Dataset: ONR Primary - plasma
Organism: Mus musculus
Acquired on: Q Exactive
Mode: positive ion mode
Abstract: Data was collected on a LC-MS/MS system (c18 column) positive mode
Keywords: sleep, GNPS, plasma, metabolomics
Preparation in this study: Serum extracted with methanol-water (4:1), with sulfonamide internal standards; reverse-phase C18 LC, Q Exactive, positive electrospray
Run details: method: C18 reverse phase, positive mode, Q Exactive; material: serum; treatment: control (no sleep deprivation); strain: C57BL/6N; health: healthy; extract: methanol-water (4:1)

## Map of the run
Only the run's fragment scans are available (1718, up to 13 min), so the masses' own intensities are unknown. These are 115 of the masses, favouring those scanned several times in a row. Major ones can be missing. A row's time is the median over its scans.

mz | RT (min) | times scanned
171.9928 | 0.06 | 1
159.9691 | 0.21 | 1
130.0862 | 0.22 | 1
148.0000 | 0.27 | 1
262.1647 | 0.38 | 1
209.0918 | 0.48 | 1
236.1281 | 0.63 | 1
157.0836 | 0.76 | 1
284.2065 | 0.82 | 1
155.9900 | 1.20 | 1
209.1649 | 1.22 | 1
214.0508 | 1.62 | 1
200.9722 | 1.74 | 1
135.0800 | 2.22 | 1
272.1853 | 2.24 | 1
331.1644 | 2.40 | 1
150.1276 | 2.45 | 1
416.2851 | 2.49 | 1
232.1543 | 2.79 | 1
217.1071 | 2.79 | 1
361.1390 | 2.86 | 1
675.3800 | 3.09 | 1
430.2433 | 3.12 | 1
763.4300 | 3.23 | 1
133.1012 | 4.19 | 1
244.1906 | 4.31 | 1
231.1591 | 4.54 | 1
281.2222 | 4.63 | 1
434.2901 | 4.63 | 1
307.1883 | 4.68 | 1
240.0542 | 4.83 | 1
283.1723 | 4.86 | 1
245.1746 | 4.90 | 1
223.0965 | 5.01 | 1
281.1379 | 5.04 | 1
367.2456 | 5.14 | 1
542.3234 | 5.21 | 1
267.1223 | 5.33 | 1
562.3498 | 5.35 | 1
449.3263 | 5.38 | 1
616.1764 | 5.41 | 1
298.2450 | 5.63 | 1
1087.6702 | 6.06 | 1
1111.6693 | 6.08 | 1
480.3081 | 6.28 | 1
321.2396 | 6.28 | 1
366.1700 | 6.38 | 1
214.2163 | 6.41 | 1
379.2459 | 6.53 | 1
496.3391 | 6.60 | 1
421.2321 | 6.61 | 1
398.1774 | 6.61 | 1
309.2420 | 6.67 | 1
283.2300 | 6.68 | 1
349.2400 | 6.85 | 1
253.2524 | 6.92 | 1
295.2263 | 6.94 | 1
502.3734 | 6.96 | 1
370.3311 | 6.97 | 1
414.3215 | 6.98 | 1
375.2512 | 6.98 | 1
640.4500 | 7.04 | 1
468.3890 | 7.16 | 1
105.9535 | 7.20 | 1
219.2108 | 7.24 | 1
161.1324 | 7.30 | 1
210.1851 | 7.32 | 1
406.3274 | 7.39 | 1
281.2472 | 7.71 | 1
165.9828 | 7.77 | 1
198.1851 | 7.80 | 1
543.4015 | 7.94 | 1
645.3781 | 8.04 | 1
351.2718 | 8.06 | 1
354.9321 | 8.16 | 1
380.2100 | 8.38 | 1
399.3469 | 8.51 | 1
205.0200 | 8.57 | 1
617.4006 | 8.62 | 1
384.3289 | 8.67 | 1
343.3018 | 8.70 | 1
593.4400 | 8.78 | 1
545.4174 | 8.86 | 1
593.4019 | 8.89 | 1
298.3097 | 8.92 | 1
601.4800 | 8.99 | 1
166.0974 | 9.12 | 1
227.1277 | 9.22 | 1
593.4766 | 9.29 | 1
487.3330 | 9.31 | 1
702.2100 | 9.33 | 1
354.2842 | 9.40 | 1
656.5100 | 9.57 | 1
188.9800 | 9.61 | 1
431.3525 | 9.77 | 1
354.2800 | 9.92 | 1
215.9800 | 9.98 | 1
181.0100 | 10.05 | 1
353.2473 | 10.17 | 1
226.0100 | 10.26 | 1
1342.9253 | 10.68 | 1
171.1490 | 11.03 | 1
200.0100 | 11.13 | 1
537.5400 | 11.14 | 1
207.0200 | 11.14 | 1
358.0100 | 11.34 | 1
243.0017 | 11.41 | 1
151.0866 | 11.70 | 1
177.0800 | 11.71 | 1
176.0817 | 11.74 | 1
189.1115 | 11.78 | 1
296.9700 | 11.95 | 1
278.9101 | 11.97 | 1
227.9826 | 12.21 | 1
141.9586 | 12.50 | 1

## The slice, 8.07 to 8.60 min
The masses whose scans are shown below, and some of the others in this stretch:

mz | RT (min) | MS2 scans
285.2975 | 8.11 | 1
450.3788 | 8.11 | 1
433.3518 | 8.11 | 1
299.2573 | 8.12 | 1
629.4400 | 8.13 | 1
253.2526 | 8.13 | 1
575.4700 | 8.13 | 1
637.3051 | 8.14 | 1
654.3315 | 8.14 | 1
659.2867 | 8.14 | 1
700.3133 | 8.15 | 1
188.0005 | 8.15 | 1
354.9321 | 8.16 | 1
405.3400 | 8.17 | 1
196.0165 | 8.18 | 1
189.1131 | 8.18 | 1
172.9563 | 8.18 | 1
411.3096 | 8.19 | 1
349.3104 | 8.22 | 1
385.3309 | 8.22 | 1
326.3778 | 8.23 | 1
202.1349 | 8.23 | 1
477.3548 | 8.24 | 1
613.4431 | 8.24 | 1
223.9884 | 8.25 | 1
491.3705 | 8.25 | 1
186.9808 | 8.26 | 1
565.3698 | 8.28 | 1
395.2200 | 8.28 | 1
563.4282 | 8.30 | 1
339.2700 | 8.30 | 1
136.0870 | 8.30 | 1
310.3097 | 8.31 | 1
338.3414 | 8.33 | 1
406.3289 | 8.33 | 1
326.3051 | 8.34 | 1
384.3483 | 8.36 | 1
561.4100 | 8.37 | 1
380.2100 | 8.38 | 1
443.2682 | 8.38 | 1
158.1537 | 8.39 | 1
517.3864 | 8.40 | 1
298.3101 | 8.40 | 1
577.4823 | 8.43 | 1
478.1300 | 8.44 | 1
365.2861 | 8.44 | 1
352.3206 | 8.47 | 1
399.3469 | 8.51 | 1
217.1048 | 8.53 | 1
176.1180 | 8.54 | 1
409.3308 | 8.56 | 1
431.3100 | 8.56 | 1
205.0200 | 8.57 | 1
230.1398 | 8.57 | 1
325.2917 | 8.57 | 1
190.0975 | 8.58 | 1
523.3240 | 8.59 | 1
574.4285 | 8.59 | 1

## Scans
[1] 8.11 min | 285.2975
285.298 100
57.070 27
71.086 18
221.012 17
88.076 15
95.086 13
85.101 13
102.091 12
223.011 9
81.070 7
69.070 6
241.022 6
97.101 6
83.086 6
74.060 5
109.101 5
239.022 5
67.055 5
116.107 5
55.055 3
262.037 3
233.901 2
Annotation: By mass alone: 85.101 C6H13+, 83.086 C6H11+, 81.070 C6H9+, 74.060 C3H8NO+, 71.086 C5H11+, 69.070 C5H9+, 67.055 C5H7+, 57.070 C4H9+, 55.055 C4H7+. Formula: undetermined. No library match.

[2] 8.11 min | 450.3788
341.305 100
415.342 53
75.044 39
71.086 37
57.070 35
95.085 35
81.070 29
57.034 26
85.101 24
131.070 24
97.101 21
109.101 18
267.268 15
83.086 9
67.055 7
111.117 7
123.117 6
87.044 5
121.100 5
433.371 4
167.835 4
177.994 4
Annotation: Tentatively 3-(2,3-Dihydroxypropoxy)-2-hydroxypropyl stearate, CCCCCCCCCCCCCCCCCC(=O)OCC(O)COCC(O)CO or a related isomer (C24H48O6, [M+NH4]+). Confidence 0.54. Likely class: Glycerolipids.
Annotated peaks: 415.342 = C24H47O5+ loss of H2O + NH3; 341.305 = C21H41O3+; 131.070 = C6H11O3+; 123.117 = C9H15+; 121.100 = C9H13+; 111.117 = C8H15+; 109.101 = C8H13+; 97.101 = C7H13+; 95.085 = C7H11+; 87.044 = C4H7O2+; 85.101 = C6H13+; 83.086 = C6H11+; 81.070 = C6H9+; 75.044 = C3H7O2+; 71.086 = C5H11+; 67.055 = C5H7+; 57.070 = C4H9+; 57.034 = C3H5O+

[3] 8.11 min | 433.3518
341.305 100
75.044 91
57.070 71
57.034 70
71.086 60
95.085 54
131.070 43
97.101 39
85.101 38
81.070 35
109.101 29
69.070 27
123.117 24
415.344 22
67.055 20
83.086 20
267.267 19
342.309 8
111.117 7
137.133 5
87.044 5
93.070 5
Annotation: Elutes with scan 2, and the two masses fit one molecule, C24H48O6, as [M+NH4]+ there and [M+H]+ here. Tentatively 3-(2,3-Dihydroxypropoxy)-2-hydroxypropyl stearate, CCCCCCCCCCCCCCCCCC(=O)OCC(O)COCC(O)CO or a related isomer (C24H48O6, [M+H]+). Confidence 0.59. Likely class: Glycerolipids.
Annotated peaks: 341.305 = C21H41O3+ loss of C3H8O3; 267.267 = C18H35O+ loss of C6H14O5; 137.133 = C10H17+; 131.070 = C6H11O3+; 123.117 = C9H15+; 111.117 = C8H15+; 109.101 = C8H13+; 97.101 = C7H13+; 95.085 = C7H11+; 93.070 = C7H9+; 87.044 = C4H7O2+; 85.101 = C6H13+; 83.086 = C6H11+; 81.070 = C6H9+; 75.044 = C3H7O2+; 71.086 = C5H11+; 69.070 = C5H9+; 67.055 = C5H7+; 57.070 = C4H9+; 57.034 = C3H5O+

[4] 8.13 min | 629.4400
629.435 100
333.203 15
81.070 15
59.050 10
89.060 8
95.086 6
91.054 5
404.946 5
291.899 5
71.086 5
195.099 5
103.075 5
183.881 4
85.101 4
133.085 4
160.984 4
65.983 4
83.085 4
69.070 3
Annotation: By mass alone: 103.075 C5H11O2+, 95.086 C7H11+, 91.054 C7H7+, 89.060 C4H9O2+, 85.101 C6H13+, 83.085 C6H11+, 81.070 C6H9+, 71.086 C5H11+, 69.070 C5H9+, 59.050 C3H7O+. Commonly read as 91.054 (benzyl or tropylium), 89.060 (polyethylene glycol unit), though other structures fit. Formula: undetermined. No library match.

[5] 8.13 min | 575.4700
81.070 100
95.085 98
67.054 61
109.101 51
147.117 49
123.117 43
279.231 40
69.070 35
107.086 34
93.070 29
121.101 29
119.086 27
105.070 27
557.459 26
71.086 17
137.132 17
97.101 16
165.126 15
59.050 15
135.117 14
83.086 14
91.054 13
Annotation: Ion formula probably C36H63O5+.
Annotated peaks: 279.231 = C18H31O2+; 147.117 = C11H15+; 137.132 = C10H17+; 135.117 = C10H15+; 123.117 = C9H15+; 121.101 = C9H13+; 119.086 = C9H11+; 109.101 = C8H13+; 107.086 = C8H11+; 105.070 = C8H9+; 97.101 = C7H13+; 95.085 = C7H11+; 93.070 = C7H9+; 91.054 = C7H7+; 83.086 = C6H11+; 81.070 = C6H9+; 71.086 = C5H11+; 69.070 = C5H9+; 67.054 = C5H7+; 59.050 = C3H7O+

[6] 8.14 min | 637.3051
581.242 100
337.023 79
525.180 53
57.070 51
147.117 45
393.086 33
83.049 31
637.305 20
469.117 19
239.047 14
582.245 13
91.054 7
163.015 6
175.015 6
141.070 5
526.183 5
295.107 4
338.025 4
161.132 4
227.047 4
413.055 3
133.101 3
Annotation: Ion formula probably C33H51O8P2+. Confidence 0.66.
Annotated peaks: 637.305 = C33H51O8P2+ (precursor); 581.242 = C29H43O8P2+ loss of C4H8; 525.180 = C25H35O8P2+ loss of C8H16; 469.117 = C21H27O8P2+ loss of C12H24; 393.086 = C15H23O8P2+; 337.023 = C11H15O8P2+; 295.107 = C8H25O7P2+; 239.047 = C11H12O4P+; 175.015 = C6H8O4P+; 163.015 = C5H8O4P+; 147.117 = C11H15+; 141.070 = C11H9+; 91.054 = C7H7+; 83.049 = C5H7O+; 57.070 = C4H9+
Ranked candidates for C33H50O8P2 [M+H]+: 49% CC(C)(C)c1ccc(OP2(=O)OCC3(CO2)COP(=O)(Oc2ccc(C(C)(C)C)cc2C(C)(C)C)OC3)c(C(C)(C)C)c1; 51% something else

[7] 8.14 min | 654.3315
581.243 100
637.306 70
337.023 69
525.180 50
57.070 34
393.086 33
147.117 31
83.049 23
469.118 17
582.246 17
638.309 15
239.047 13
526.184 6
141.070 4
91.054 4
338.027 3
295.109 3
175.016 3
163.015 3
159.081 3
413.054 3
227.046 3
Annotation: Tentatively CC(C)(C)c1ccc(OP2(=O)OCC3(CO2)COP(=O)(Oc2ccc(C(C)(C)C)cc2C(C)(C)C)OC3)c(C(C)(C)C)c1 (C33H50O8P2, [M+NH4]+). Confidence 0.64.
Annotated peaks: 637.306 = C33H51O8P2+ loss of NH3; 581.243 = C29H43O8P2+ loss of C4H11N; 525.180 = C25H35O8P2+ loss of C8H19N; 469.118 = C21H27O8P2+ loss of C12H27N; 393.086 = C15H23O8P2+; 337.023 = C11H15O8P2+; 239.047 = C11H12O4P+; 147.117 = C11H15+; 83.049 = C5H7O+; 57.070 = C4H9+
Ranked candidates for C33H50O8P2 [M+NH4]+: 64% CC(C)(C)c1ccc(OP2(=O)OCC3(CO2)COP(=O)(Oc2ccc(C(C)(C)C)cc2C(C)(C)C)OC3)c(C(C)(C)C)c1; 36% something else

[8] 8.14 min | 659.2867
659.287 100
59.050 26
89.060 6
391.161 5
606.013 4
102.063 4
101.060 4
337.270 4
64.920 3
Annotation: Elutes with scan 7, and together they fit one molecule, C33H50O8P2, as [M+NH4]+ there and [M+Na]+ here. Tentatively CC(C)(C)c1ccc(OP2(=O)OCC3(CO2)COP(=O)(Oc2ccc(C(C)(C)C)cc2C(C)(C)C)OC3)c(C(C)(C)C)c1 (C33H50O8P2, [M+Na]+). This ion alone may not settle the call. Confidence 0.60.
Annotated peaks: 659.287 = C33H50NaO8P2+ (precursor); 337.270 = C19H38NaO3+; 101.060 = C5H9O2+; 59.050 = C3H7O+

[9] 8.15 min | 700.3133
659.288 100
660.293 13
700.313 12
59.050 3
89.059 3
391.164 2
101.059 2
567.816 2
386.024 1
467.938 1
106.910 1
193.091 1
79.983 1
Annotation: Formula: undetermined. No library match.

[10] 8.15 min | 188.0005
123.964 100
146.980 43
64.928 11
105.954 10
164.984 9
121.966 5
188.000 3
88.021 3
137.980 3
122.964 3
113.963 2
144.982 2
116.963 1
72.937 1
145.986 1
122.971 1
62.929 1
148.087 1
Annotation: Likely inorganic or metal-containing ion. Confidence 0.80.

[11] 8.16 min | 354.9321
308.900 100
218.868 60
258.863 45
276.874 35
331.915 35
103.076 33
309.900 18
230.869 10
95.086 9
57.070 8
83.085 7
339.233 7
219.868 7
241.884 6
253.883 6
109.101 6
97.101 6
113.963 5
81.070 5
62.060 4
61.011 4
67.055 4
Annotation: Likely inorganic or metal-containing ion. Confidence 0.80.

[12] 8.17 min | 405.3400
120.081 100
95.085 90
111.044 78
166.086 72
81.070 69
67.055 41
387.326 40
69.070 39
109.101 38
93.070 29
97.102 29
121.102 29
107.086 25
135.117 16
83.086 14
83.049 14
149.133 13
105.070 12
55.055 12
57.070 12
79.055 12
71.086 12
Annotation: By mass alone: 149.133 C11H17+, 135.117 C10H15+, 121.102 C9H13+, 120.081 C8H10N+, 111.044 C6H7O2+, 109.101 C8H13+, 107.086 C8H11+, 105.070 C8H9+, 97.102 C7H13+, 95.085 C7H11+, 93.070 C7H9+, 83.086 C6H11+, 83.049 C5H7O+, 81.070 C6H9+, 79.055 C6H7+, 71.086 C5H11+, 69.070 C5H9+, 67.055 C5H7+, 57.070 C4H9+, 55.055 C4H7+. Commonly read as 120.081 (phenylalanine immonium), though other structures fit. Formula: undetermined. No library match.

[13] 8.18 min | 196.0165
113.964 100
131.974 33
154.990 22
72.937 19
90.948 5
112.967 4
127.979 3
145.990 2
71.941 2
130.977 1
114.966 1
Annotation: Likely inorganic or metal-containing ion. Confidence 0.80.

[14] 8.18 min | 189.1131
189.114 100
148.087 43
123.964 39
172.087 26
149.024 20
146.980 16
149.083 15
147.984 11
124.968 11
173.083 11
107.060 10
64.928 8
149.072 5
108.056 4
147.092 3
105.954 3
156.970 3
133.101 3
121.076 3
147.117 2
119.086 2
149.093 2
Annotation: The ion is C10H13N4+. Possibly formed in the source.

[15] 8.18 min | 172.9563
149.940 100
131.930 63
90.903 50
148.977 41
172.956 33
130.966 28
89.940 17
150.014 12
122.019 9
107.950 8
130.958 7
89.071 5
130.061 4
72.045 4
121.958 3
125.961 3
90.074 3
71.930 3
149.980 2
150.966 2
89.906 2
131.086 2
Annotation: Likely inorganic or metal-containing ion. Confidence 0.80.

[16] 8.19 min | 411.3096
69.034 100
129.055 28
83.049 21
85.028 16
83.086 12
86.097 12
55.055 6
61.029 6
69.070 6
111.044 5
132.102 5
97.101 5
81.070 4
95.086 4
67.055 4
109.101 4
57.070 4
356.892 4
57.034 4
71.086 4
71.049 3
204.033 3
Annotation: By mass alone: 132.102 C6H14NO2+, 129.055 C6H9O3+, 111.044 C6H7O2+, 97.101 C7H13+, 86.097 C5H12N+, 85.028 C4H5O2+, 83.086 C6H11+, 83.049 C5H7O+, 69.070 C5H9+, 69.034 C4H5O+, 61.029 C2H5O2+, 55.055 C4H7+. Formula: undetermined. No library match.

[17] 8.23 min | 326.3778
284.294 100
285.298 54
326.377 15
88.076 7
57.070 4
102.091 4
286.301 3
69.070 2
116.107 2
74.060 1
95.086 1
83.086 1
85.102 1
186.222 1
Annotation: Ion formula probably C22H48N+. The call may need more than this one scan. Much of the strong signal is not assigned to this ion.

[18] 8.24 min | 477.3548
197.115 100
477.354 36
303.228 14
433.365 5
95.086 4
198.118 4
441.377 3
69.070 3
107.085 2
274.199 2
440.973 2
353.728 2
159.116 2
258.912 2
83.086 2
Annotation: Ion formula probably C27H50NaO5+. Confidence 0.59.
Annotated peaks: 477.354 = C27H50NaO5+ (precursor); 433.365 = C26H50NaO3+ loss of CO2; 197.115 = C9H18NaO3+; 95.086 = C7H11+

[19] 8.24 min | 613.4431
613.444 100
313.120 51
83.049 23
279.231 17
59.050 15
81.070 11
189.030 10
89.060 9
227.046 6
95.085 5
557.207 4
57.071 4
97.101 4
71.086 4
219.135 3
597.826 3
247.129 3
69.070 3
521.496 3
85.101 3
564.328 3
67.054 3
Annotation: C36H62NaO6+; most likely C36H62O6 as [M+Na]+. No structure assigned. This scan alone may not settle the call. Confidence 0.72.
Annotated peaks: 613.444 = C36H62NaO6+ (precursor); 279.231 = C16H32NaO2+; 219.135 = C12H20NaO2+; 97.101 = C7H13+; 95.085 = C7H11+; 85.101 = C6H13+; 83.049 = C5H7O+; 81.070 = C6H9+; 71.086 = C5H11+; 69.070 = C5H9+; 67.054 = C5H7+; 59.050 = C3H7O+; 57.071 = C4H9+

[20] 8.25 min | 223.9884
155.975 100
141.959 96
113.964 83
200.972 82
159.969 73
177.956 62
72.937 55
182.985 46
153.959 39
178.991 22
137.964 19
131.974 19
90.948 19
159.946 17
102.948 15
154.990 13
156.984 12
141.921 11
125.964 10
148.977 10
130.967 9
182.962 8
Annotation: Likely inorganic or metal-containing ion. Confidence 0.80.

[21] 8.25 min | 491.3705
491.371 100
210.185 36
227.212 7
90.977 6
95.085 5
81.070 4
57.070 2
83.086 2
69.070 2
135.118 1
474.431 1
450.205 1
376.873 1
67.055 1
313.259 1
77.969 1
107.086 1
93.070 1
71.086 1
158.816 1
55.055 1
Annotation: Ion formula probably C30H51O5+. Possibly formed in the source.

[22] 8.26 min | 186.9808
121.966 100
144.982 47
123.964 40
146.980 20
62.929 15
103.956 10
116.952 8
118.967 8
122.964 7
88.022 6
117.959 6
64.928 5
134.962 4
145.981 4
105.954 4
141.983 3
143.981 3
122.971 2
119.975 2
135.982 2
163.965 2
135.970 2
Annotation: Likely inorganic or metal-containing ion. Confidence 0.80.

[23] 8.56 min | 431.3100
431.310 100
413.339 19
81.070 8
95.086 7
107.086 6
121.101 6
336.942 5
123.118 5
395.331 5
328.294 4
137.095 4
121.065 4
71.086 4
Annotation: By mass alone: 121.101 C9H13+, 121.065 C8H9O+, 107.086 C8H11+, 95.086 C7H11+, 81.070 C6H9+, 71.086 C5H11+. Formula: undetermined. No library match.

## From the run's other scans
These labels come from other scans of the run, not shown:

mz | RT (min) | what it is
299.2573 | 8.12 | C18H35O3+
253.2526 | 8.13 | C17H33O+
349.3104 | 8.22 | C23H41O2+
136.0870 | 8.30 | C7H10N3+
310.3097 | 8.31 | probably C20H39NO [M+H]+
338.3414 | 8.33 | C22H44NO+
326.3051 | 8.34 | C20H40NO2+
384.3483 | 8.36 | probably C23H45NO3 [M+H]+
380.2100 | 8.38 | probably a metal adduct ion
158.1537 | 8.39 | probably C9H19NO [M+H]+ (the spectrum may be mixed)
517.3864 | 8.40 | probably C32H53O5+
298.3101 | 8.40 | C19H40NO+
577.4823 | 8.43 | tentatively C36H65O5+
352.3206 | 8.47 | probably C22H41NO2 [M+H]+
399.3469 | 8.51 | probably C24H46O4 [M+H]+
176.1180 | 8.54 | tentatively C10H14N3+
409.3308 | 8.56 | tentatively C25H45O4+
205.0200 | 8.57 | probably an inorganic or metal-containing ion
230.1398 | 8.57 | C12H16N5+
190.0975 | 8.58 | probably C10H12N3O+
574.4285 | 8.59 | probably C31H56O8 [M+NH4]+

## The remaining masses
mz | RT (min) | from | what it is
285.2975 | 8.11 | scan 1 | no label
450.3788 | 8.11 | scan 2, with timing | probably [M+NH4]+ of the molecule that gives 433.3518 (C24H48O6), usually a lab contaminant
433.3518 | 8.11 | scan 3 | tentatively 3-(2,3-Dihydroxypropoxy)-2-hydroxypropyl stearate or an isomer, C24H48O6 [M+H]+, usually a lab contaminant
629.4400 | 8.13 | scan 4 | no label
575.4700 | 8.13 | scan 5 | tentatively C36H63O5+
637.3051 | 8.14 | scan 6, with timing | probably [M+H]+ of the molecule that gives 654.3315 (C33H50O8P2), usually a lab contaminant
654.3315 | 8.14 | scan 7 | tentatively CC(C)(C)c1ccc(OP2(=O)OCC3(CO2)COP(=O)(Oc2ccc(C(C)(C)C)cc2C(C)(C)C)OC3)c(C(C)(C)C)c1, C33H50O8P2 [M+NH4]+, usually a lab contaminant
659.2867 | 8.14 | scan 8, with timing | probably [M+Na]+ of the molecule that gives 654.3315 (C33H50O8P2), usually a lab contaminant
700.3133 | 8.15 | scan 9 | no label
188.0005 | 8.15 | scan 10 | probably an inorganic or metal-containing ion
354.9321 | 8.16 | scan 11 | probably an inorganic or metal-containing ion
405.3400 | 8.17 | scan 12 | no label
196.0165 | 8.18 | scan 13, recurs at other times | probably an inorganic or metal-containing ion (perhaps background, or a peak's tail)
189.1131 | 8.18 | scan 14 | probably C10H13N4+
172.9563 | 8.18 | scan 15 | probably an inorganic or metal-containing ion
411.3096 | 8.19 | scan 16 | no label
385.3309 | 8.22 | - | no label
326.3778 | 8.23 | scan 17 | tentatively C22H48N+ (the spectrum may be mixed)
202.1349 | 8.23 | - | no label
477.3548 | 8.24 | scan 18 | tentatively C27H50NaO5+
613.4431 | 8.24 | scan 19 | probably C36H62O6 [M+Na]+
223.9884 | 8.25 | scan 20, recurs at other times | probably an inorganic or metal-containing ion (perhaps background, or a peak's tail)
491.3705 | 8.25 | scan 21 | tentatively C30H51O5+
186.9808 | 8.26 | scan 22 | probably an inorganic or metal-containing ion
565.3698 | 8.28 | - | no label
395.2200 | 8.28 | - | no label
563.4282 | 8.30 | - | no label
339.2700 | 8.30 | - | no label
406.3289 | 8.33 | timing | probably [M+Na]+ of the molecule that gives 384.3483 (C23H45NO3)
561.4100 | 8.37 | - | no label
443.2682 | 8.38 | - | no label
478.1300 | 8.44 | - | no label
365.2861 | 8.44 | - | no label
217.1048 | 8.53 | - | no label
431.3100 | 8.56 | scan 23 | no label
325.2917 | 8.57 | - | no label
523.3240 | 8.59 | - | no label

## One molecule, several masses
- At 8.11 min, 2 masses probably come from one molecule, tentatively 3-(2,3-Dihydroxypropoxy)-2-hydroxypropyl stearate or an isomer (C24H48O6), usually a lab contaminant: 433.3518 [M+H]+ and 450.3788 [M+NH4]+.
- At 8.14 min, 3 masses probably come from one molecule, tentatively CC(C)(C)c1ccc(OP2(=O)OCC3(CO2)COP(=O)(Oc2ccc(C(C)(C)C)cc2C(C)(C)C)OC3)c(C(C)(C)C)c1 (C33H50O8P2), usually a lab contaminant: 654.3315 [M+NH4]+, 637.3051 [M+H]+ and 659.2867 [M+Na]+.
- At 8.36 min, 2 masses probably come from one molecule, C23H45NO3: 384.3483 [M+H]+ and 406.3289 [M+Na]+.